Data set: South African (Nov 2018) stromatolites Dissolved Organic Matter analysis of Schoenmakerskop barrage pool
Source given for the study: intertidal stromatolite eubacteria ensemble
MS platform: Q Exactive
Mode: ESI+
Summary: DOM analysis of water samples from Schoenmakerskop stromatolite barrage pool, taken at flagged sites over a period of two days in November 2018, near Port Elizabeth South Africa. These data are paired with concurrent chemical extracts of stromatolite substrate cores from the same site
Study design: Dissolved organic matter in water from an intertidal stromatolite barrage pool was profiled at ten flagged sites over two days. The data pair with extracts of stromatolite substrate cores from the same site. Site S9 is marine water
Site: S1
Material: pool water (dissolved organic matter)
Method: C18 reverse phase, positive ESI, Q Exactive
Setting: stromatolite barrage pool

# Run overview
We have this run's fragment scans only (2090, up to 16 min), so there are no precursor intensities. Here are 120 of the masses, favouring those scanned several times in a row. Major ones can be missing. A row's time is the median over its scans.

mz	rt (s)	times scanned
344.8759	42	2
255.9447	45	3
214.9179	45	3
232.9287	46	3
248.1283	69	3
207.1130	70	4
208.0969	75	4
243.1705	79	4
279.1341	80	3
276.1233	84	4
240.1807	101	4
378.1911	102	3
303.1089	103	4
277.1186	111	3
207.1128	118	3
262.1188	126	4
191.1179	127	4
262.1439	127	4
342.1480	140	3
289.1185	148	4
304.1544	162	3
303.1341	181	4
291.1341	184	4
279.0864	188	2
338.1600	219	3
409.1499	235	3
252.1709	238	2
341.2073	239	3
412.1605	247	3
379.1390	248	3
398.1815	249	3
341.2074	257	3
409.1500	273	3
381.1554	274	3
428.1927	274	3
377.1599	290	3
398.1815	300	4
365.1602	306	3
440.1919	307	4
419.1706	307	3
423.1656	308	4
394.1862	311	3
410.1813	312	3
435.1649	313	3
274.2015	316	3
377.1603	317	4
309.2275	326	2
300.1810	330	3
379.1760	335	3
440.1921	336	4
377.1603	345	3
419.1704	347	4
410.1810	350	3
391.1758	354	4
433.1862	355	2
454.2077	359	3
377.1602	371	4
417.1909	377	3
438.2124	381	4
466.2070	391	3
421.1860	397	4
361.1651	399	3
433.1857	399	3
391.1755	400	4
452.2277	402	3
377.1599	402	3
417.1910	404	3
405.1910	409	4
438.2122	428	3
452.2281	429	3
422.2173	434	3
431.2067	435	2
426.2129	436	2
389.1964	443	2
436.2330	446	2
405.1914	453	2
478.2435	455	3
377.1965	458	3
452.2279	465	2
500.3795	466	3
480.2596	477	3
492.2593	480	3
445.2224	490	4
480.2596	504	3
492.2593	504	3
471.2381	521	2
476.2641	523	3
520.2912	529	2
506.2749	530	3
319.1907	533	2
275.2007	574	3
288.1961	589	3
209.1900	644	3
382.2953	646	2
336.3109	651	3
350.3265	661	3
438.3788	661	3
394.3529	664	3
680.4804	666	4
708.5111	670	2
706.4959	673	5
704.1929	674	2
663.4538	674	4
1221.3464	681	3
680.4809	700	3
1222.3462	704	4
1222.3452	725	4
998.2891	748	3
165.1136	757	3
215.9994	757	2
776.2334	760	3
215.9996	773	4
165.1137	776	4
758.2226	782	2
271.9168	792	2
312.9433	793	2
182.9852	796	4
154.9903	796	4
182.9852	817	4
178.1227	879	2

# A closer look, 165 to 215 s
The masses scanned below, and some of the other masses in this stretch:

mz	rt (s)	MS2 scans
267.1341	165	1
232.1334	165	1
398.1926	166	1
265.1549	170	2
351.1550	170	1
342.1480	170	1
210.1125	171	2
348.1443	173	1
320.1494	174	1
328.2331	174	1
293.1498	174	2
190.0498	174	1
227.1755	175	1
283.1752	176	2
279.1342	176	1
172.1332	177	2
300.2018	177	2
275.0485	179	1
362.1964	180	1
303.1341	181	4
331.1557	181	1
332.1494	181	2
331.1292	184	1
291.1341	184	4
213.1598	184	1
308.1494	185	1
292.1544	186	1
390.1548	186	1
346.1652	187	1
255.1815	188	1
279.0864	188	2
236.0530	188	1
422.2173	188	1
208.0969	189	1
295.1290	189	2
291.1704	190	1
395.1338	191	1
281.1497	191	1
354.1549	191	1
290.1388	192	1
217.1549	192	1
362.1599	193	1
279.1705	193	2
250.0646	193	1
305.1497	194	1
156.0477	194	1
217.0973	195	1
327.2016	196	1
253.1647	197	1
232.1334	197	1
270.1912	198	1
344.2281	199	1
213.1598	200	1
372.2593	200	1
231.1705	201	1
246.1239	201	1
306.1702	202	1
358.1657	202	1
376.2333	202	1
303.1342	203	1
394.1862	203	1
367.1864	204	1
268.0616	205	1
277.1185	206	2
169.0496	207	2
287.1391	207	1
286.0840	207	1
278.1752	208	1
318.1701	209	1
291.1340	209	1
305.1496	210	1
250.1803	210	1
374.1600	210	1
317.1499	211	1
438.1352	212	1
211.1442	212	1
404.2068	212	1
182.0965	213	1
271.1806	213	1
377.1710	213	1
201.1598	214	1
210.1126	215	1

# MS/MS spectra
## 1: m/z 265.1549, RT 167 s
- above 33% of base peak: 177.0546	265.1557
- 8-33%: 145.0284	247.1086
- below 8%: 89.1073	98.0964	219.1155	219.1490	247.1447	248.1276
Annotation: Likely Feruloylputrescine, COc1cc(C=CC(=O)NCCCCN)ccc1O (C14H20N2O3, [M+H]+). Class: Cinnamic acids and derivatives.
Assigned peaks: 265.1557 = C14H21N2O3+ (precursor); 248.1276 = C14H18NO3+ loss of NH3; 247.1447 = C14H19N2O2+ loss of H2O; 177.0546 = C10H9O3+ feruloyl acylium; 145.0284 = C9H5O2+; 89.1073 = C4H13N2+ (piece *NCCCCN)
Structure candidates for C14H20N2O3 [M+H]+, most likely first: Feruloylputrescine, COc1cc(C=CC(=O)NCCCCN)ccc1O (0.74); COc1ccc(C=CC(=O)NCCCCN)cc1O (0.03); other (0.23)

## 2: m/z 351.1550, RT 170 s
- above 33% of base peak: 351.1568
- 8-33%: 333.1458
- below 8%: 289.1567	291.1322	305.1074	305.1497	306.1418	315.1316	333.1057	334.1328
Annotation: Tentative composition C17H23N2O6+.

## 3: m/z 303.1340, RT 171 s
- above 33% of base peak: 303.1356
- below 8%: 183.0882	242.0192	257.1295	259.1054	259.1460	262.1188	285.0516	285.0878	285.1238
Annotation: Tentative composition C16H19N2O4+. A better scan would help confirm this.

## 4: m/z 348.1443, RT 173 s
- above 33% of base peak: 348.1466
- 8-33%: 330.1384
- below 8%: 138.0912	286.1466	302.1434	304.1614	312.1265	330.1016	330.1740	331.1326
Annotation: Small ions: 138.0912 C8H12NO+. No confident formula. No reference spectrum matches.

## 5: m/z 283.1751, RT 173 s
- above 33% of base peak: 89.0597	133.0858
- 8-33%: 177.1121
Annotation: [M+H]+, C12H26O7, OCCOCCOCCOCCOCCOCCO, Hexaethylene glycol [level 2]. Class: Organic oxygen compounds > Organooxygen compounds.
Assigned peaks: 177.1121 = C8H17O4+ (piece *CCOCCOCCOCCO); 133.0858 = C6H13O3+ (piece *CCOCCOCCO); 89.0597 = C4H9O2+ (piece *CCOCCO)

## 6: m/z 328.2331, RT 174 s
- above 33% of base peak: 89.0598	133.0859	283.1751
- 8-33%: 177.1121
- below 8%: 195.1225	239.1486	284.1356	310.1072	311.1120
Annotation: Tentatively CCOCCOCCOCCOCCOCCOCCO (C14H30O7, [M+NH4]+). Class: Organooxygen compounds.
Assigned peaks: 283.1751 = C12H27O7+ loss of C2H7N; 239.1486 = C10H23O6+ loss of C4H11NO; 195.1225 = C8H19O5+ loss of C6H15NO2; 177.1121 = C8H17O4+; 133.0859 = C6H13O3+; 89.0598 = C4H9O2+
Structure candidates for C14H30O7 [M+NH4]+, most likely first: CCOCCOCCOCCOCCOCCOCCO (0.63); other (0.37)

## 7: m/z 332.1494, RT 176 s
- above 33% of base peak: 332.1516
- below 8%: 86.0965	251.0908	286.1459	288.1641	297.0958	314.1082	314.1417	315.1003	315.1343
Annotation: Small ions: 86.0965 C5H12N+. Commonly read as 86.0965 (leucine or isoleucine immonium), though other structures fit. No confident formula. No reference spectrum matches.

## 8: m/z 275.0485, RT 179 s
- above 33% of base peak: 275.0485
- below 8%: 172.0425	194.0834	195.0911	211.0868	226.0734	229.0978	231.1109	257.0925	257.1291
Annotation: Likely Ensulizole, O=S(=O)(O)c1ccc2nc(-c3ccccc3)[nH]c2c1 (C13H10N2O3S, [M+H]+).

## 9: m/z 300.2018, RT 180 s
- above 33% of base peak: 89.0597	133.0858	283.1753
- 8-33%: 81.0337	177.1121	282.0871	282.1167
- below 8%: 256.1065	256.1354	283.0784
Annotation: Appears at about the same time as scan 5, and together they fit one molecule, C12H26O7, as [M+H]+ there and [M+NH4]+ here. Likely Hexaethylene glycol, OCCOCCOCCOCCOCCOCCO (C12H26O7, [M+NH4]+). Class: Organooxygen compounds.
Assigned peaks: 283.1753 = C12H27O7+ loss of NH3; 133.0858 = C6H13O3+ (piece *CCOCCOCCO); 89.0597 = C4H9O2+ (piece *CCOCCO); 81.0337 = C5H5O+
Structure candidates for C12H26O7 [M+NH4]+, most likely first: Hexaethylene glycol, OCCOCCOCCOCCOCCOCCO (0.89); other (0.11)

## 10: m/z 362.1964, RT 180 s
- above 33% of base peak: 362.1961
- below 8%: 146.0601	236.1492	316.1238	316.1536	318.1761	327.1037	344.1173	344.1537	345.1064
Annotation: Precursor loses C2H6O to 316.1536. No confident formula. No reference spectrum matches.

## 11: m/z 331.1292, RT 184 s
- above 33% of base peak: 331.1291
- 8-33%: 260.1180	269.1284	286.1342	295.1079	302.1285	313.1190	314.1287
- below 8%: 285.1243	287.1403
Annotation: Tentative composition C17H19N2O5+. A better scan would help confirm this.

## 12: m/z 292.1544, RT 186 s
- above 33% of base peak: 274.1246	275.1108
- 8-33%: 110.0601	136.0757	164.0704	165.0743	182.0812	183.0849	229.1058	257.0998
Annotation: Small ions: 136.0757 C8H10NO+, 110.0601 C6H8NO+. No confident formula. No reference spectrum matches.

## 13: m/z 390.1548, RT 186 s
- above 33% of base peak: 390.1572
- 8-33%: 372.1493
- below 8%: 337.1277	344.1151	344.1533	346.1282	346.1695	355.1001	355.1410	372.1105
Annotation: No confident formula. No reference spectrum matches.

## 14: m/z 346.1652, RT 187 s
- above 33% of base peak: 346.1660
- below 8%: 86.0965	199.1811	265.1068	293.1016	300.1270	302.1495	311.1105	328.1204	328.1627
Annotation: Small ions: 86.0965 C5H12N+. Commonly read as 86.0965 (leucine or isoleucine immonium), though other structures fit. No confident formula. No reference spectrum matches.

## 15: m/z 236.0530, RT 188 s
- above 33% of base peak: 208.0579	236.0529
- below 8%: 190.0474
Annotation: Precursor loses CO to 208.0579. Formula candidates: C9H11NNaO5+, score 0.25. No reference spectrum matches.

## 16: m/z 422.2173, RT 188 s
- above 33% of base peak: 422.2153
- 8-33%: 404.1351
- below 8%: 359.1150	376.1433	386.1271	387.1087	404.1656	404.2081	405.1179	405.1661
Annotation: No confident formula. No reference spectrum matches.

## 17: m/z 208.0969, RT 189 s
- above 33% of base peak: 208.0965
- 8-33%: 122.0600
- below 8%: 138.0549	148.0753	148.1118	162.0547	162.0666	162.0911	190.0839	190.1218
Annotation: Ion C11H14NO3+, likely [M+H]+ of C11H13NO3; structure open.
Assigned peaks: 208.0965 = C11H14NO3+ (precursor); 162.0911 = C10H12NO+ loss of CH2O2; 162.0666 = C10H10O2+•; 162.0547 = C9H8NO2+ loss of C2H6O; 148.0753 = C9H10NO+ loss of C2H4O2; 138.0549 = C7H8NO2+ loss of C4H6O; 122.0600 = C7H8NO+ loss of C4H6O2

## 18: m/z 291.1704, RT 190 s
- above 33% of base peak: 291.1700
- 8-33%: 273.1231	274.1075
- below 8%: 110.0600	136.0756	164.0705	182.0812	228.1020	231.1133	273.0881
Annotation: Small ions: 136.0756 C8H10NO+, 110.0600 C6H8NO+. Commonly read as 136.0756 (tyrosine immonium), though other structures fit. No confident formula. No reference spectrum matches.

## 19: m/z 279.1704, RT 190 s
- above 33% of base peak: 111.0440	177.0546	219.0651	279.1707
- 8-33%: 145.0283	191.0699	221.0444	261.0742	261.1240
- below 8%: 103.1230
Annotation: [M+H]+ of C15H22N2O3; a weak lead is Feruloylcadaverine, COc1cc(C=CC(=O)NCCCCCN)ccc1O or something close to it. Class: Cinnamic acids and derivatives.
Assigned peaks: 279.1707 = C15H23N2O3+ (precursor); 191.0699 = C11H11O3+ loss of C4H12N2; 177.0546 = C10H9O3+ loss of C5H14N2; 145.0283 = C9H5O2+; 111.0440 = C6H7O2+ loss of C9H16N2O; 103.1230 = C5H15N2+ loss of C10H8O3
Structure candidates for C15H22N2O3 [M+H]+, most likely first: Feruloylcadaverine, COc1cc(C=CC(=O)NCCCCCN)ccc1O (0.36); other (0.64)

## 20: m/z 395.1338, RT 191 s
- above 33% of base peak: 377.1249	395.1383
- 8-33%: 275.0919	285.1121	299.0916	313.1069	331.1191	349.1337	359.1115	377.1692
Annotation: Precursor loses 2 H2O to 359.1115. No confident formula. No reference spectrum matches.

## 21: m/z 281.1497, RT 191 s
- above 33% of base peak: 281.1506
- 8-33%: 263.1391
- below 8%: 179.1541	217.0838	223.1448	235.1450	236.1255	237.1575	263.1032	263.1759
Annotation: Tentative composition C14H21N2O4+.
Assigned peaks: 281.1506 = C14H21N2O4+ (precursor); 263.1391 = C14H19N2O3+ loss of H2O; 235.1450 = C13H19N2O2+ loss of CH2O2; 223.1448 = C12H19N2O2+ loss of C2H2O2; 179.1541 = C11H19N2+ loss of C3H2O4
Structure candidates for C14H20N2O4 [M+H]+, most likely first: CCC(C)C(N=Cc1c(CO)cnc(C)c1O)C(=O)O (0.15); other (0.85)

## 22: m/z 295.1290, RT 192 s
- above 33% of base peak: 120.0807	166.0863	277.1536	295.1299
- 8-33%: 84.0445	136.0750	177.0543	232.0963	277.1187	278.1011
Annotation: Likely Glutamylphenylalanine, NC(CCC(=O)NC(Cc1ccccc1)C(=O)O)C(=O)O (C14H18N2O5, [M+H]+). Class: Carboxylic acids and derivatives.
Assigned peaks: 295.1299 = C14H19N2O5+ (precursor); 277.1187 = C14H17N2O4+ loss of H2O; 232.0963 = C13H14NO3+ loss of CH5NO2; 177.0543 = C10H9O3+ loss of C4H10N2O2; 166.0863 = C9H12NO2+ (piece *NC(Cc1ccccc1)C(=O)O); 136.0750 = C8H10NO+ loss of C6H9NO4; 120.0807 = C8H10N+ phenylalanine immonium; 84.0445 = C4H6NO+
Structure candidates for C14H18N2O5 [M+H]+, most likely first: Glutamylphenylalanine, NC(CCC(=O)NC(Cc1ccccc1)C(=O)O)C(=O)O (0.79); other (0.21)

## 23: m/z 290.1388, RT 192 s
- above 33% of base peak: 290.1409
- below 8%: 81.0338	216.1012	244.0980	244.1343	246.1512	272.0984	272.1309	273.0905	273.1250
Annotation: Precursor loses CH2O2 to 244.1343. Small ions: 81.0338 C5H5O+. No confident formula. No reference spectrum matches.

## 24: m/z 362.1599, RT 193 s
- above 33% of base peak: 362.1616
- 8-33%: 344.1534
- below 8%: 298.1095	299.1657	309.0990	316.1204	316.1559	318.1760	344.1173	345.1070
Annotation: No confident formula. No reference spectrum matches.

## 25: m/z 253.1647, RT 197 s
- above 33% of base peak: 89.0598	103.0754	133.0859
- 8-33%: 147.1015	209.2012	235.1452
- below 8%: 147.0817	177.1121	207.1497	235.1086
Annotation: Formula candidates: C11H25O6+, score 0.61. Top candidate: [M+H]+ of C11H24O6. If C11H25O6+: fragment formulas: 177.1121 C8H17O4+, 147.1015 C7H15O3+, 133.0859 C6H13O3+, 103.0754 C5H11O2+, 89.0598 C4H9O2+. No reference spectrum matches.

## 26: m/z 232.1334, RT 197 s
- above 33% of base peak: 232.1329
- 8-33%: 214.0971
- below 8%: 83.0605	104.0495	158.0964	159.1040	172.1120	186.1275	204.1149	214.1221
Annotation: Ion formula C14H18NO2+; adduct and structure open. Class: Indoles and derivatives.
Assigned peaks: 232.1329 = C14H18NO2+ (precursor); 214.1221 = C14H16NO+ loss of H2O; 204.1149 = C13H16O2+•; 186.1275 = C13H16N+ loss of CH2O2; 172.1120 = C12H14N+ loss of C2H4O2; 159.1040 = C11H13N+•; 158.0964 = C11H12N+ loss of C3H6O2; 104.0495 = C7H6N+ loss of C7H12O2

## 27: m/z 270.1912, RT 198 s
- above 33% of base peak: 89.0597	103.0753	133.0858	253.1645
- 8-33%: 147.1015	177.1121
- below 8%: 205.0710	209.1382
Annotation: Best structure, with high confidence: 2,5,8,11,14-Pentaoxahexadecan-16-ol, COCCOCCOCCOCCOCCO (C11H24O6, [M+NH4]+). Class: Organooxygen compounds.
Assigned peaks: 253.1645 = C11H25O6+ loss of NH3; 177.1121 = C8H17O4+; 147.1015 = C7H15O3+ (piece *CCOCCOCCOC); 133.0858 = C6H13O3+; 103.0753 = C5H11O2+ (piece *CCOCCOC); 89.0597 = C4H9O2+
Structure candidates for C11H24O6 [M+NH4]+, most likely first: 2,5,8,11,14-Pentaoxahexadecan-16-ol, COCCOCCOCCOCCOCCO (0.95); other (0.05)

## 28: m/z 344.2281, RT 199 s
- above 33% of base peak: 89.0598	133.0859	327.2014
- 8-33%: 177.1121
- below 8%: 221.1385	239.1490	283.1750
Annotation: Likely heptaethylene glycol, OCCOCCOCCOCCOCCOCCOCCO (C14H30O8, [M+NH4]+). Class: Organooxygen compounds.
Assigned peaks: 327.2014 = C14H31O8+ loss of NH3; 239.1490 = C10H23O6+ (piece *OCCOCCOCCOCCOCCO); 177.1121 = C8H17O4+ (piece *CCOCCOCCOCCO); 133.0859 = C6H13O3+ (piece *CCOCCOCCO); 89.0598 = C4H9O2+ (piece *CCOCCO)
Structure candidates for C14H30O8 [M+NH4]+, most likely first: heptaethylene glycol, OCCOCCOCCOCCOCCOCCOCCO (0.80); other (0.20)

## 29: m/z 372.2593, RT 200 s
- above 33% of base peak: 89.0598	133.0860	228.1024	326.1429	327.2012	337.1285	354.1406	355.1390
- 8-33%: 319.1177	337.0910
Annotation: Tentative composition C16H38NO8+.

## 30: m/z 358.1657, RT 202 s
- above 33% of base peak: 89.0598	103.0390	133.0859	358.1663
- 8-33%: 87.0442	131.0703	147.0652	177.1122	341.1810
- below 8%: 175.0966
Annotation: Formula candidates: C20H24NO5+, score 0.66. If C20H24NO5+: assigned ions: 175.0966 C8H15O4+, 147.0652 C6H11O4+, 131.0703 C6H11O3+, 103.0390 C4H7O3+, 87.0442 C4H7O2+. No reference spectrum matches.

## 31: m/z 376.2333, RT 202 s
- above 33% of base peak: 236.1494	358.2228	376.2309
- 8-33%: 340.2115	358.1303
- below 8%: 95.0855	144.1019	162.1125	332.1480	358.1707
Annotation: A weak lead: LDGTS 8:1;O, C18H33NO7, [M+H]+.
Assigned peaks: 376.2309 = C18H34NO7+ (precursor); 358.2228 = C18H32NO6+ loss of H2O; 340.2115 = C18H30NO5+ loss of 2 H2O; 236.1494 = C10H22NO5+ loss of C8H12O2; 144.1019 = C7H14NO2+

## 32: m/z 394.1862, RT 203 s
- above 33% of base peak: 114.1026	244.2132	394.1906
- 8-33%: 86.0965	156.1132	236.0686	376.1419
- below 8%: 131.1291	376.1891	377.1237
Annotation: Small ions: 156.1132 C7H14N3O+, 131.1291 C5H15N4+, 114.1026 C5H12N3+, 86.0965 C5H12N+. Commonly read as 86.0965 (leucine or isoleucine immonium), though other structures fit. No confident formula. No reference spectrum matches.

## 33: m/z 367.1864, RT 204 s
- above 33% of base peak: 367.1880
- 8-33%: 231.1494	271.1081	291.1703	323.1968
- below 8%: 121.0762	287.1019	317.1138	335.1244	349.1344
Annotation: Precursor loses CO2 to 323.1968. Small ions: 121.0762 C7H9N2+. Formula candidates: C18H27N2O6+, score 0.46. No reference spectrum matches.

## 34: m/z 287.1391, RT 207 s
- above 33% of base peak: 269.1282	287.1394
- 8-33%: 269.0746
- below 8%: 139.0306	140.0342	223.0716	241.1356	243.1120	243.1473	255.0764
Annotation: Ion C16H19N2O3+, likely [M+H]+ of C16H18N2O3; structure open.
Assigned peaks: 287.1394 = C16H19N2O3+ (precursor); 269.1282 = C16H17N2O2+ loss of H2O; 243.1120 = C14H15N2O2+ loss of C2H4O; 140.0342 = C6H6NO3+ loss of C10H13N

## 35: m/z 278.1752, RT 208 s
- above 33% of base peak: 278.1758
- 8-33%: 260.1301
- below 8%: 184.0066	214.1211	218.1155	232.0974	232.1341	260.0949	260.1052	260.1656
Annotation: Tentative composition C16H24NO3+.

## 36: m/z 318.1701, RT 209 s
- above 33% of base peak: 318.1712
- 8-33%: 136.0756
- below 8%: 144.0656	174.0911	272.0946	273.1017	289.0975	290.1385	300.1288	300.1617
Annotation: Tentative composition C18H24NO4+. A better scan would help confirm this.

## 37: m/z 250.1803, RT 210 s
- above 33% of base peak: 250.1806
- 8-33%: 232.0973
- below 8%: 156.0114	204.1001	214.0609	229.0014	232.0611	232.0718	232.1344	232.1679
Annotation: Tentative composition C15H24NO2+.

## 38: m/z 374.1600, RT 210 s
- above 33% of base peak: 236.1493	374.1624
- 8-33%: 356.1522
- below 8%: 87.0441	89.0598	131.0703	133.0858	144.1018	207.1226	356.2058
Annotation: Small ions: 144.1018 C7H14NO2+, 133.0858 C6H13O3+, 131.0703 C6H11O3+, 89.0598 C4H9O2+, 87.0441 C4H7O2+. Commonly read as 133.0858 (polyethylene glycol unit), 89.0598 (polyethylene glycol unit), though other structures fit. No confident formula. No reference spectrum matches.

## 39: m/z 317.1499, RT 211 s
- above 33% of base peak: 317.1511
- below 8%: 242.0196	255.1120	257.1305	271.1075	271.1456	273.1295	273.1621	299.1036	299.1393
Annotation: Precursor loses H2O to 299.1393, C2H6O to 271.1075. No confident formula. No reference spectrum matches.

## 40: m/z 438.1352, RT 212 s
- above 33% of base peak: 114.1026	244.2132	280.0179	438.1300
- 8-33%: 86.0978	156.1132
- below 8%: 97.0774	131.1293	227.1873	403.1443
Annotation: Small ions: 156.1132 C7H14N3O+, 131.1293 C5H15N4+, 114.1026 C5H12N3+. No confident formula. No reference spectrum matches.

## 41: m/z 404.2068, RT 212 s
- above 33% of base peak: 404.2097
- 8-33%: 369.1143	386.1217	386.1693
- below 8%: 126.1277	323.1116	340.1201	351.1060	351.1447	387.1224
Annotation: Small ions: 126.1277 C8H16N+. No confident formula. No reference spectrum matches.

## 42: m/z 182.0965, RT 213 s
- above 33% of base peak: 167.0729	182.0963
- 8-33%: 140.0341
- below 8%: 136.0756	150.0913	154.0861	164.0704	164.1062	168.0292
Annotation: Ion C13H12N+, likely [M+H]+ of C13H11N; structure open.
Assigned peaks: 182.0963 = C13H12N+ (precursor); 167.0729 = C12H9N+•

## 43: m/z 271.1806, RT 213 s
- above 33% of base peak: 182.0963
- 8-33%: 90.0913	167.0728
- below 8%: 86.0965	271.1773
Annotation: Likely Doxylamine, CN(C)CCOC(C)(c1ccccc1)c1ccccn1 (C17H22N2O, [M+H]+). Class: Benzene and substituted derivatives.
Assigned peaks: 271.1773 = C17H23N2O+ (precursor); 182.0963 = C13H12N+ (piece *C(C)(c1ccccc1)c1ccccn1); 167.0728 = C12H9N+•; 90.0913 = C4H12NO+ (piece *OCCN(C)C); 86.0965 = C5H12N+ loss of C12H11NO
Structure candidates for C17H22N2O [M+H]+, most likely first: Doxylamine, CN(C)CCOC(C)(c1ccccc1)c1ccccn1 (0.87); other (0.13)

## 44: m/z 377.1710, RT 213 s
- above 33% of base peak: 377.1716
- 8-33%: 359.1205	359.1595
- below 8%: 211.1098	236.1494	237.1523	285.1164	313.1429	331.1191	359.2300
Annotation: Tentative composition C19H25N2O6+.

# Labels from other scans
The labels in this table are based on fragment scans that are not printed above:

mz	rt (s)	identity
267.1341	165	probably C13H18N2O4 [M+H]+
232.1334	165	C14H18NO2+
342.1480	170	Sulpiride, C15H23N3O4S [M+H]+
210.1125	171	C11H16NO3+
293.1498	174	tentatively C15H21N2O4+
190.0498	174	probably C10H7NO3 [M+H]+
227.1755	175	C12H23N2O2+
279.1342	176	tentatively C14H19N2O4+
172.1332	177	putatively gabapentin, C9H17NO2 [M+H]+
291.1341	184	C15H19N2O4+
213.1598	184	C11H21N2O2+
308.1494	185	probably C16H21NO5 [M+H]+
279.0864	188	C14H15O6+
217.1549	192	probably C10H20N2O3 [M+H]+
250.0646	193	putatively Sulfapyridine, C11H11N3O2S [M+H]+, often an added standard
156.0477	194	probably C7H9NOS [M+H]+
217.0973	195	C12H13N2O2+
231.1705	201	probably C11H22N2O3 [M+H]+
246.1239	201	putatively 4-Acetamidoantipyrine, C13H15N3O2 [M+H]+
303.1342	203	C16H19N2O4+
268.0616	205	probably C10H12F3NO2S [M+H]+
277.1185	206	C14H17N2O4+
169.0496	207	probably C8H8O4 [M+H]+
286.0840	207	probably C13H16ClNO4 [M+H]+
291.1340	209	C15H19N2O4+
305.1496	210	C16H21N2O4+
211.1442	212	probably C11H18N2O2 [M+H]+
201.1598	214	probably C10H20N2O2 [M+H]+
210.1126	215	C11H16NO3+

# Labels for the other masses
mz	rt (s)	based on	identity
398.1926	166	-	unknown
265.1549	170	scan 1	likely Feruloylputrescine, C14H20N2O3 [M+H]+
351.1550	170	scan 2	tentatively C17H23N2O6+
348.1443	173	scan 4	unknown
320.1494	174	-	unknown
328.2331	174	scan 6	tentatively CCOCCOCCOCCOCCOCCOCCO, C14H30O7 [M+NH4]+, usually a lab contaminant
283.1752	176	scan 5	putatively Hexaethylene glycol, C12H26O7 [M+H]+, usually a lab contaminant
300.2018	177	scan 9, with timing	probably [M+NH4]+ of the molecule that gives 283.1752 (putatively Hexaethylene glycol), usually a lab contaminant
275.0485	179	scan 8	likely Ensulizole, C13H10N2O3S [M+H]+, usually a lab contaminant
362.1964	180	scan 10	unknown
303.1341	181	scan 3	tentatively C16H19N2O4+
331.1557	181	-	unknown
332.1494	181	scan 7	unknown
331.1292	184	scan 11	tentatively C17H19N2O5+
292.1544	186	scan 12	unknown
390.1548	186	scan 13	unknown
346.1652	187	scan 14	unknown
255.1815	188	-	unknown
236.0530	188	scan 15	unknown
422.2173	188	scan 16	unknown
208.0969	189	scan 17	probably C11H13NO3 [M+H]+
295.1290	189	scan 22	likely Glutamylphenylalanine, C14H18N2O5 [M+H]+
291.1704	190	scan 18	unknown
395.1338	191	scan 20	unknown
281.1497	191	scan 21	tentatively C14H21N2O4+
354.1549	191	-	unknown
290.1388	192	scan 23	unknown
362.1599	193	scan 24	unknown
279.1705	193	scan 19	tentatively Feruloylcadaverine or an isomer, C15H22N2O3 [M+H]+
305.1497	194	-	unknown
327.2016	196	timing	probably [M+H]+ of the molecule that gives 344.2281 (likely heptaethylene glycol), usually a lab contaminant
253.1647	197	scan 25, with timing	probably [M+H]+ of the molecule that gives 270.1912 (2,5,8,11,14-Pentaoxahexadecan-16-ol), usually a lab contaminant
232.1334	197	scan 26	C14H18NO2+
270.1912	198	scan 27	2,5,8,11,14-Pentaoxahexadecan-16-ol, C11H24O6 [M+NH4]+, usually a lab contaminant
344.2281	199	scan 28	likely heptaethylene glycol, C14H30O8 [M+NH4]+, usually a lab contaminant
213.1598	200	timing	probably [M+H-H2O]+ of the molecule that gives 231.1705 (C11H22N2O3)
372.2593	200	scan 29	tentatively C16H38NO8+
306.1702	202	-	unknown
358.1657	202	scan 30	unknown
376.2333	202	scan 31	tentatively LDGTS 8:1;O, C18H33NO7 [M+H]+
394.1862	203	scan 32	unknown
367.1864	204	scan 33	unknown
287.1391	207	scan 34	probably C16H18N2O3 [M+H]+
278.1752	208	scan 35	tentatively C16H24NO3+
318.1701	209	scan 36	tentatively C18H24NO4+
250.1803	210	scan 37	tentatively C15H24NO2+
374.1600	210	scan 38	unknown
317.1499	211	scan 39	unknown
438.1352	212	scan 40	unknown
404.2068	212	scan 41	unknown
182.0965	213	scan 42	probably C13H11N [M+H]+
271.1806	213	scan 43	likely Doxylamine, C17H22N2O [M+H]+
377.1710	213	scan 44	tentatively C19H25N2O6+

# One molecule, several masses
- At 176 s, 2 masses probably come from one molecule, putatively Hexaethylene glycol (C12H26O7), usually a lab contaminant: 283.1752 [M+H]+ and 300.2018 [M+NH4]+.
- At 198 s, 2 masses probably come from one molecule, 2,5,8,11,14-Pentaoxahexadecan-16-ol (C11H24O6), usually a lab contaminant: 270.1912 [M+NH4]+ and 253.1647 [M+H]+.
- At 199 s, 2 masses probably come from one molecule, likely heptaethylene glycol (C14H30O8), usually a lab contaminant: 344.2281 [M+NH4]+ and 327.2016 [M+H]+.
- At 201 s, 2 masses probably come from one molecule, C11H22N2O3: 231.1705 [M+H]+ and 213.1598 [M+H-H2O]+.